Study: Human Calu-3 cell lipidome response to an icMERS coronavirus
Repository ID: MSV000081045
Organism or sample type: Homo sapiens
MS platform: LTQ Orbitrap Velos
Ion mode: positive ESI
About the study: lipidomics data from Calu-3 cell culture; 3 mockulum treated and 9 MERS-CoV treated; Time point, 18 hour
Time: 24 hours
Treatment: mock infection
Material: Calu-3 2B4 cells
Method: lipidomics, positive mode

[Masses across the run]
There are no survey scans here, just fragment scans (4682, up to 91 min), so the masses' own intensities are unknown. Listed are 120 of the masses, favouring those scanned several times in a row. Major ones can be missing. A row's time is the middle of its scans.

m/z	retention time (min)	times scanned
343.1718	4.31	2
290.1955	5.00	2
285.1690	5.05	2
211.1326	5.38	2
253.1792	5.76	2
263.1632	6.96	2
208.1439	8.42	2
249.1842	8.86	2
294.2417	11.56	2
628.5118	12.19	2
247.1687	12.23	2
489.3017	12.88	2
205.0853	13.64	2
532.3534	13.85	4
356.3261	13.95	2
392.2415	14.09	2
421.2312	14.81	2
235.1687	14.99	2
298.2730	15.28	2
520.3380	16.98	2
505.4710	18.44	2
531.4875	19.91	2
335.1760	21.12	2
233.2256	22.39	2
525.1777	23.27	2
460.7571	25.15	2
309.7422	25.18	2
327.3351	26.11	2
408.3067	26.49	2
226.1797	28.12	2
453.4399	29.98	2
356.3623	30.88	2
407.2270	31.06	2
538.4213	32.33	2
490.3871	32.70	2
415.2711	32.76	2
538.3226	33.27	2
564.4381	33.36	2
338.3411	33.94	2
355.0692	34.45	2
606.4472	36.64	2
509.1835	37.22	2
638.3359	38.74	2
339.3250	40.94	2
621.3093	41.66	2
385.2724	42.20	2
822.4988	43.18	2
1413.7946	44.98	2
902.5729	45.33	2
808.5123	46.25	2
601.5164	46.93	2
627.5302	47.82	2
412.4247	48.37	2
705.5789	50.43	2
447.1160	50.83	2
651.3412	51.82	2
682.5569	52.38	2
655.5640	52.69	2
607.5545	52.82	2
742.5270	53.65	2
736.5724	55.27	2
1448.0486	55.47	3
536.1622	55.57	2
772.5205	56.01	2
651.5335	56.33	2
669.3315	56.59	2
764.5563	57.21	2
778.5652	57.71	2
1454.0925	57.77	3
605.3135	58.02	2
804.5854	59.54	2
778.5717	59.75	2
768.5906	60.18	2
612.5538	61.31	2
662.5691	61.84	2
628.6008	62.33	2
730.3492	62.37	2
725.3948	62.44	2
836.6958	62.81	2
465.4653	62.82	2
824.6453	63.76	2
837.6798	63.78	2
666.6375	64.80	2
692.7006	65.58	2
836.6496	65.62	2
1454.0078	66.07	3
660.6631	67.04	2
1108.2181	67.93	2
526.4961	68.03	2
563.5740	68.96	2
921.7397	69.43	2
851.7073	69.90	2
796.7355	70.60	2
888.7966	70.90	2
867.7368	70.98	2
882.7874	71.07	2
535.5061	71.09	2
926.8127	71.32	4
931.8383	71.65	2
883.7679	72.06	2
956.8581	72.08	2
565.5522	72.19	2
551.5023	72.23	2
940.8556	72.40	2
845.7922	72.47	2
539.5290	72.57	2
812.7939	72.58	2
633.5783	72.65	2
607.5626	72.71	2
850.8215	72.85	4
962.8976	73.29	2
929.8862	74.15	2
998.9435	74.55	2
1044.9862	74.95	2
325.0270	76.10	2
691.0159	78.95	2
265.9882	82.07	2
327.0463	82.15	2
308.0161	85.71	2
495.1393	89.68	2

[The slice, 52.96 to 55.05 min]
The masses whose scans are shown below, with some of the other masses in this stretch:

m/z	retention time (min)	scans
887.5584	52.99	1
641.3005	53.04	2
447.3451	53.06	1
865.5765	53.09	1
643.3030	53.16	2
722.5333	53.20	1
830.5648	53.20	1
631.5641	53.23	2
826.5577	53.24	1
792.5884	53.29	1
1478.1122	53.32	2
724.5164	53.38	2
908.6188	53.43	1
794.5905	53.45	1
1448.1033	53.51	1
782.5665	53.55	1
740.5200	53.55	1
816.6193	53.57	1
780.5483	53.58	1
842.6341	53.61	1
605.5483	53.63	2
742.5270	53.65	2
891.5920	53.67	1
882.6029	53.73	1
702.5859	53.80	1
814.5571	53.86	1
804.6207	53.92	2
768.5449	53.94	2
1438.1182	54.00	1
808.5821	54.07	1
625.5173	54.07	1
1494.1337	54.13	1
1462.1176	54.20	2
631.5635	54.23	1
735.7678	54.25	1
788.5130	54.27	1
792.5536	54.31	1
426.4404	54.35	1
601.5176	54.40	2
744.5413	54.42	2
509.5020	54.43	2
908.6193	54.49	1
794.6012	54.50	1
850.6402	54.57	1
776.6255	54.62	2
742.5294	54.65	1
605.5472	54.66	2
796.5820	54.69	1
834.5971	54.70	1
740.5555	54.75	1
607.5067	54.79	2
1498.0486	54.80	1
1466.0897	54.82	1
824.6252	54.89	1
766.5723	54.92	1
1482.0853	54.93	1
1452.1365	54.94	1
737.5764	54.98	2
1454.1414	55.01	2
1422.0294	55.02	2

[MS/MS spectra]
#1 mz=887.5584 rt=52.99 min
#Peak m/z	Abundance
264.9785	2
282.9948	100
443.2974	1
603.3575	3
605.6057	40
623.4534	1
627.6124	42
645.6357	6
Best ion formula, uncertain: C45H85NaO13P+. A better scan would help confirm this.

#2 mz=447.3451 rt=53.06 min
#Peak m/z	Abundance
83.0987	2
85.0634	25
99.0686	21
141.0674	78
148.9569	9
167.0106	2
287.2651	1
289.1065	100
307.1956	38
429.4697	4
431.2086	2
Best ion formula, uncertain: C28H47O4+. A better scan would help confirm this. Some main peaks are unassigned, so the spectrum may be mixed.

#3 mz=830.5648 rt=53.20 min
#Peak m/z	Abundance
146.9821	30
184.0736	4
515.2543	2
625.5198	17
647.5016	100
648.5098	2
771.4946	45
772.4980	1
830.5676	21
Ion C46H82NNaO8P+, likely [M+Na]+ of C46H82NO8P; structure open. Estimated probability 0.78.
Peak assignments: 146.9821 C2H5NaO4P+; 625.5198 C41H69O4+; 771.4946 C43H73NaO8P+ (C3H9N lost); 830.5676 precursor

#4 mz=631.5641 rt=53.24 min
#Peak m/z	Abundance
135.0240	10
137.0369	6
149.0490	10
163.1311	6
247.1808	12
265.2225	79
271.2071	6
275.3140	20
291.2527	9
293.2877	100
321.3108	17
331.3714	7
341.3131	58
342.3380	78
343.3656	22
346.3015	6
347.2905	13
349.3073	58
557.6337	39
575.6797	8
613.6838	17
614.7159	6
Best ion formula, uncertain: C41H75O4+. A better scan would help confirm this. Some main peaks are unassigned, so the spectrum may be mixed.

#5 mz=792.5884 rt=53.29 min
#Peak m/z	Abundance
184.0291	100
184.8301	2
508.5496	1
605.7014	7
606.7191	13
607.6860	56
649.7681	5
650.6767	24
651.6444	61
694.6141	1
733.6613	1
Best ion formula, uncertain: C46H83NO7P+. A better scan would help confirm this. Some main peaks are unassigned, so the spectrum may be mixed.

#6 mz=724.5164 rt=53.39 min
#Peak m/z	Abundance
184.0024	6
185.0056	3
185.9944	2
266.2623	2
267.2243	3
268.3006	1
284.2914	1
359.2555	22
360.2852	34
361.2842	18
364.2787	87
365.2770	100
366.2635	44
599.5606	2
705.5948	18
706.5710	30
Best ion formula, uncertain: C41H73NO7P+. The selected precursor is its M+2 isotope peak.

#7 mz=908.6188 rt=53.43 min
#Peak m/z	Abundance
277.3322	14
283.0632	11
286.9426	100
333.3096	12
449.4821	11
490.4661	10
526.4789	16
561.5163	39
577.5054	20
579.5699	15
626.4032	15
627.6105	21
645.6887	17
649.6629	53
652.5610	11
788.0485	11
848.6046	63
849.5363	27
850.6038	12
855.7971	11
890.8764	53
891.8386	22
Best ion formula, uncertain: C47H91NO13P+. Estimated probability 0.55.
Peak assignments: 286.9426 C5H4O12P+; 577.5054 C33H69O7+; 579.5699 C38H75O3+; 626.4032 C30H61NO10P+; 645.6887 C45H89O+; 848.6046 C45H87NO11P+ (C2H4O2 lost)

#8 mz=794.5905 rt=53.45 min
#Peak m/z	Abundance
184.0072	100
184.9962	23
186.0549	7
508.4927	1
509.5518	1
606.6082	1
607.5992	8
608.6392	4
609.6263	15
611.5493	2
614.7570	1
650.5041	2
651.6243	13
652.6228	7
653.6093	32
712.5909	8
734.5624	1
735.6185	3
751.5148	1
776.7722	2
Best ion formula, uncertain: C42H85NO10P+. A better scan would help confirm this. Estimated probability 0.72.
Peak assignments: 186.0549 C11H8NO2+; 652.6228 C41H82NO4+ (CH3O6P lost); 653.6093 C41H81O5+ (CH4NO5P lost)

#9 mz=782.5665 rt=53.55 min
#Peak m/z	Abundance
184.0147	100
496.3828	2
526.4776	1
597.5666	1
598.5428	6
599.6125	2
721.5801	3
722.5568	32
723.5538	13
Ion C44H81NO8P+, likely [M+H]+ of C44H80NO8P; structure open. Estimated probability 0.80.
Peak assignments: 598.5428 C36H72NO5+ (C8H9O3P lost); 723.5538 C42H78NO6P+•

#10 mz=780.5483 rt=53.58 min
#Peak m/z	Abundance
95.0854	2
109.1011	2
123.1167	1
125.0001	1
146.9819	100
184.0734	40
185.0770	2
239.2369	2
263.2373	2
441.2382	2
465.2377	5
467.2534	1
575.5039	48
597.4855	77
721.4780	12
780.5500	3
Ion C42H80NNaO8P+, likely [M+Na]+ of C42H80NO8P; structure open. Estimated probability 0.83.
Peak assignments: 146.9819 C2H5NaO4P+; 465.2377 C23H39NaO6P+; 575.5039 C37H67O4+; 721.4780 C39H71NaO8P+ (C3H9N lost); 780.5500 precursor

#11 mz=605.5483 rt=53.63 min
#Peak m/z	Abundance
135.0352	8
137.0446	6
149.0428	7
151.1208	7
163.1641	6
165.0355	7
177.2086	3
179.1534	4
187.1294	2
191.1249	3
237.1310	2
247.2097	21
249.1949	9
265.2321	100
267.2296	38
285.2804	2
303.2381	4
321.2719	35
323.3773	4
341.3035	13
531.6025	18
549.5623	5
Best ion formula, uncertain: C39H73O4+. A better scan would help confirm this.

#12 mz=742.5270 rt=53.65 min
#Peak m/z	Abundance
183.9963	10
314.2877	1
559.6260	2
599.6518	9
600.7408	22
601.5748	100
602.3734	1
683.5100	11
Best ion formula, uncertain: C41H75NO8P+. The selected precursor is its M+2 isotope peak.

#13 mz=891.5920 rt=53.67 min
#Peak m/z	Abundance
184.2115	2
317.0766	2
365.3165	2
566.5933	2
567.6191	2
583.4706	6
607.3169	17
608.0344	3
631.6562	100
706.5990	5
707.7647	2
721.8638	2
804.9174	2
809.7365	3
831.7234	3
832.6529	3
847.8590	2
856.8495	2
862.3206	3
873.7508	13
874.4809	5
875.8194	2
Best ion formula, uncertain: C47H88O13P+. Another ion of the same compound would help confirm this. Some main peaks are unassigned, so the spectrum may be mixed.

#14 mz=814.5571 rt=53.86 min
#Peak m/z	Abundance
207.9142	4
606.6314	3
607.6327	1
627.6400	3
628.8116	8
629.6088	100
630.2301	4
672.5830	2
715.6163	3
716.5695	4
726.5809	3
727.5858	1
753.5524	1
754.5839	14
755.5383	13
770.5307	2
Best ion formula, uncertain: C44H81NO10P+.

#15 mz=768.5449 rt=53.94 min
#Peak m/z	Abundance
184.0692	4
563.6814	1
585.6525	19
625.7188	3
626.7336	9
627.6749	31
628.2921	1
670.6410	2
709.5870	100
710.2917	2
Best ion formula, uncertain: C41H80NNaO8P+. A better scan would help confirm this.

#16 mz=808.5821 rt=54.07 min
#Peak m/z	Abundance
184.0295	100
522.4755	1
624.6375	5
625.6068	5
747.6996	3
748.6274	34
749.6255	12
Best ion formula, uncertain: C46H83NO8P+. A better scan would help confirm this. Estimated probability 0.83.
Peak assignments: 184.0295 C8H9O3P+•

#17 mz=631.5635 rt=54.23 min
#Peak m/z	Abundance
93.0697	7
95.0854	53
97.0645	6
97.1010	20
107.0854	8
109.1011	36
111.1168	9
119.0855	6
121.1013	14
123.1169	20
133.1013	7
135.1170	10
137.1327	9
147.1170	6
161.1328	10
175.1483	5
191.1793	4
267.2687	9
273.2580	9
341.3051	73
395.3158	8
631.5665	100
Ion C41H75O4+, likely [M+H-H2O]+ of C41H76O5; structure open. Estimated probability 0.91. Likely class: Glycerolipids.
Peak assignments: 93.0697 C7H9+; 95.0854 C7H11+; 97.0645 C6H9O+; 97.1010 C7H13+; 107.0854 C8H11+; 109.1011 C8H13+; 111.1168 C8H15+; 119.0855 C9H11+; 121.1013 C9H13+; 123.1169 C9H15+; 133.1013 C10H13+; 135.1170 C10H15+; 137.1327 C10H17+; 147.1170 C11H15+; 161.1328 C12H17+; 175.1483 C13H19+; 191.1793 C14H23+; 267.2687 C18H35O+; 273.2580 C20H33+; 341.3051 C21H41O3+; 395.3158 C24H43O4+; 631.5665 precursor

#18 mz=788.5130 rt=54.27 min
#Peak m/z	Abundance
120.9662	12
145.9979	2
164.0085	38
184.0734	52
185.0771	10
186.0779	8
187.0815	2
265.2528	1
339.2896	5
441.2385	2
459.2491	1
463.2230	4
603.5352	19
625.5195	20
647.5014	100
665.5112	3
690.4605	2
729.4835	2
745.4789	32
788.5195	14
Best ion formula, uncertain: C43H76NNaO8P+. Estimated probability 0.84.
Peak assignments: 164.0085 C2H8NNaO4P+; 339.2896 C21H39O3+; 603.5352 C39H71O4+ (C4H5NNaO4P lost); 745.4789 C41H71NaO8P+ (C2H5N lost); 788.5195 precursor

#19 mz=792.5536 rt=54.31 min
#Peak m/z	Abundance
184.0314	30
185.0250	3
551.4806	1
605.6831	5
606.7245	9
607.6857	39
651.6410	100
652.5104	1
Best ion formula, uncertain: C45H79NO8P+. A better scan would help confirm this. Some main peaks are unassigned, so the spectrum may be mixed.

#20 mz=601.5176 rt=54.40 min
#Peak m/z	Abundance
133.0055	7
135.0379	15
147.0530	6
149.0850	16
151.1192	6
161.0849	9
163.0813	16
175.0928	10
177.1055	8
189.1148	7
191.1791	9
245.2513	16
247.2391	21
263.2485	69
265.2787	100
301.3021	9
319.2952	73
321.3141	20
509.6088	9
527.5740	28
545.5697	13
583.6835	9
Best ion formula, uncertain: C39H69O4+. A better scan would help confirm this. Some main peaks are unassigned, so the spectrum may be mixed.

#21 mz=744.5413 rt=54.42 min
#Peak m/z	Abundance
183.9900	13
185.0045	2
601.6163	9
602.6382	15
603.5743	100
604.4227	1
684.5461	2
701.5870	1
Best ion formula, uncertain: C41H77NO8P+. The selected precursor is its M+2 isotope peak.

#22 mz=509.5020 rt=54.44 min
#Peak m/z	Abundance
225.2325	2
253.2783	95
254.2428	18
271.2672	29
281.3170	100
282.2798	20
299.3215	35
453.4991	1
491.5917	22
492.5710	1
Composition C32H65N2O2+; not identified further. A better scan would help confirm this.

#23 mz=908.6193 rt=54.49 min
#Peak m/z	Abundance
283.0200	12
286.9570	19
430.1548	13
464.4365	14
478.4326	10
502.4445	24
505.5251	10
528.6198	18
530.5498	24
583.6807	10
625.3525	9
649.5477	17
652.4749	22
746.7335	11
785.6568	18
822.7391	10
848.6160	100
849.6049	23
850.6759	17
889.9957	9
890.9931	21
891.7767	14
A weak lead: PI 38:2, C47H87O13P, [M+NH4]+.

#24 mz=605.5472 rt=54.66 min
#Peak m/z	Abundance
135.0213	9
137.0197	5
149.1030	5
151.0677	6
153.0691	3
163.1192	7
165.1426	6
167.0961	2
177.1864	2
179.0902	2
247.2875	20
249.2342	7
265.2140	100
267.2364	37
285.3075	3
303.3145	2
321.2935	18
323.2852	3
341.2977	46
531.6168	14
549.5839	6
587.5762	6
Composition C39H73O4+; not identified further. A better scan would help confirm this.

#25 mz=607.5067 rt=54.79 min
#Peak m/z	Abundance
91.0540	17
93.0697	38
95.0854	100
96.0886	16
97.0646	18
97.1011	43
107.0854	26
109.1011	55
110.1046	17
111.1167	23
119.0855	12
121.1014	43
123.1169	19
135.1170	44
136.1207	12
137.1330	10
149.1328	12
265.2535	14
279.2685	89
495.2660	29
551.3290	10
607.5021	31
Best ion formula, uncertain: C41H67O3+.
Peak assignments: 91.0540 C7H7+; 93.0697 C7H9+; 95.0854 C7H11+; 97.0646 C6H9O+; 97.1011 C7H13+; 107.0854 C8H11+; 109.1011 C8H13+; 111.1167 C8H15+; 119.0855 C9H11+; 121.1014 C9H13+; 123.1169 C9H15+; 135.1170 C10H15+; 137.1330 C10H17+; 149.1328 C11H17+; 265.2535 C18H33O+; 279.2685 C19H35O+; 607.5021 precursor

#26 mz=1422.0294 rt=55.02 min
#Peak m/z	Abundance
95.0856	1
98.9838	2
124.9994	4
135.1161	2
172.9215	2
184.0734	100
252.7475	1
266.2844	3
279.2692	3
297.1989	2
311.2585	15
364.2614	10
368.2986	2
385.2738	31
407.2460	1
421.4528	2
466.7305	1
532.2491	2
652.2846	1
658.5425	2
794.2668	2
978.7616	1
Likely the lipid PE O-34:3 (C39H74NO7P, [2M+Na]+). Another ion of the same compound would help confirm this. Estimated probability 0.82.

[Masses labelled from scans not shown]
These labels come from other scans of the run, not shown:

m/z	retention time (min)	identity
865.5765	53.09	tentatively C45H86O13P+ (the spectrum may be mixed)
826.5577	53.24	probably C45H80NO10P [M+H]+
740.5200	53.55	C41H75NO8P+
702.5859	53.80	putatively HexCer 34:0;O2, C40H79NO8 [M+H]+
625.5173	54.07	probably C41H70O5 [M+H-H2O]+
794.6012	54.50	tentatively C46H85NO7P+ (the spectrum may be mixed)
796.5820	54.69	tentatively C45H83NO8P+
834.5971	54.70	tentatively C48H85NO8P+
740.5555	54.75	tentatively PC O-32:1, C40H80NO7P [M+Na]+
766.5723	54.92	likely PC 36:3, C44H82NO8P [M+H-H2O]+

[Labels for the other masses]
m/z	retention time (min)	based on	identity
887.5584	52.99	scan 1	tentatively C45H85NaO13P+
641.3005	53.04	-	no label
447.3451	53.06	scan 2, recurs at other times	tentatively C28H47O4+ (the spectrum may be mixed) (perhaps background, or a peak's tail)
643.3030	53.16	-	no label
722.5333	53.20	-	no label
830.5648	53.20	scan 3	probably C46H82NO8P [M+Na]+
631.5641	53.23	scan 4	tentatively C41H75O4+ (the spectrum may be mixed)
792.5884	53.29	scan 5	tentatively C46H83NO7P+ (the spectrum may be mixed)
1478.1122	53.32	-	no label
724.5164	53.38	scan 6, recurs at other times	perhaps an isotope peak of C41H73NO7P+ (perhaps background, or a peak's tail)
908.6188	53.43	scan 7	tentatively C47H91NO13P+
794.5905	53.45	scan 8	tentatively C42H85NO10P+
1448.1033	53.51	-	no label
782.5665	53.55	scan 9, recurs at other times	probably C44H80NO8P [M+H]+ (perhaps background, or a peak's tail)
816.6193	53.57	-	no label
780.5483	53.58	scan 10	probably C42H80NO8P [M+Na]+
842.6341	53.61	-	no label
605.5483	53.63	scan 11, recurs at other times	tentatively C39H73O4+ (perhaps background, or a peak's tail)
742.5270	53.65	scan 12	perhaps an isotope peak of C41H75NO8P+
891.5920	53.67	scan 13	tentatively C47H88O13P+ (the spectrum may be mixed)
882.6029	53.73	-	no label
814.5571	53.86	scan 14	tentatively C44H81NO10P+
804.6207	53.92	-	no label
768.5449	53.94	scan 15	tentatively C41H80NNaO8P+
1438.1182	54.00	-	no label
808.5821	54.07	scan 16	tentatively C46H83NO8P+
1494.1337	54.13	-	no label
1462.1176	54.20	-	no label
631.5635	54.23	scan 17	probably C41H76O5 [M+H-H2O]+
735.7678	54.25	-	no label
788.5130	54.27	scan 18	tentatively C43H76NNaO8P+
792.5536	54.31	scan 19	tentatively C45H79NO8P+ (the spectrum may be mixed)
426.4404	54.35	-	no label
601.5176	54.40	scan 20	tentatively C39H69O4+ (the spectrum may be mixed)
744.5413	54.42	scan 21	perhaps an isotope peak of C41H77NO8P+
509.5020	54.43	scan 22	probably C32H65N2O2+
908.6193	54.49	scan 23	tentatively PI 38:2, C47H87O13P [M+NH4]+
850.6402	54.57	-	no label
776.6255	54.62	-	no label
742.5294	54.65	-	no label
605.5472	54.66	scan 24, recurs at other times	probably C39H73O4+ (perhaps background, or a peak's tail)
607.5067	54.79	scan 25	tentatively C41H67O3+
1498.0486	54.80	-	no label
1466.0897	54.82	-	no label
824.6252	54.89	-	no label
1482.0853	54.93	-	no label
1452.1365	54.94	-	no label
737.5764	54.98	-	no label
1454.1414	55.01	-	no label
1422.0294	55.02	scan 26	likely PE O-34:3, C39H74NO7P [2M+Na]+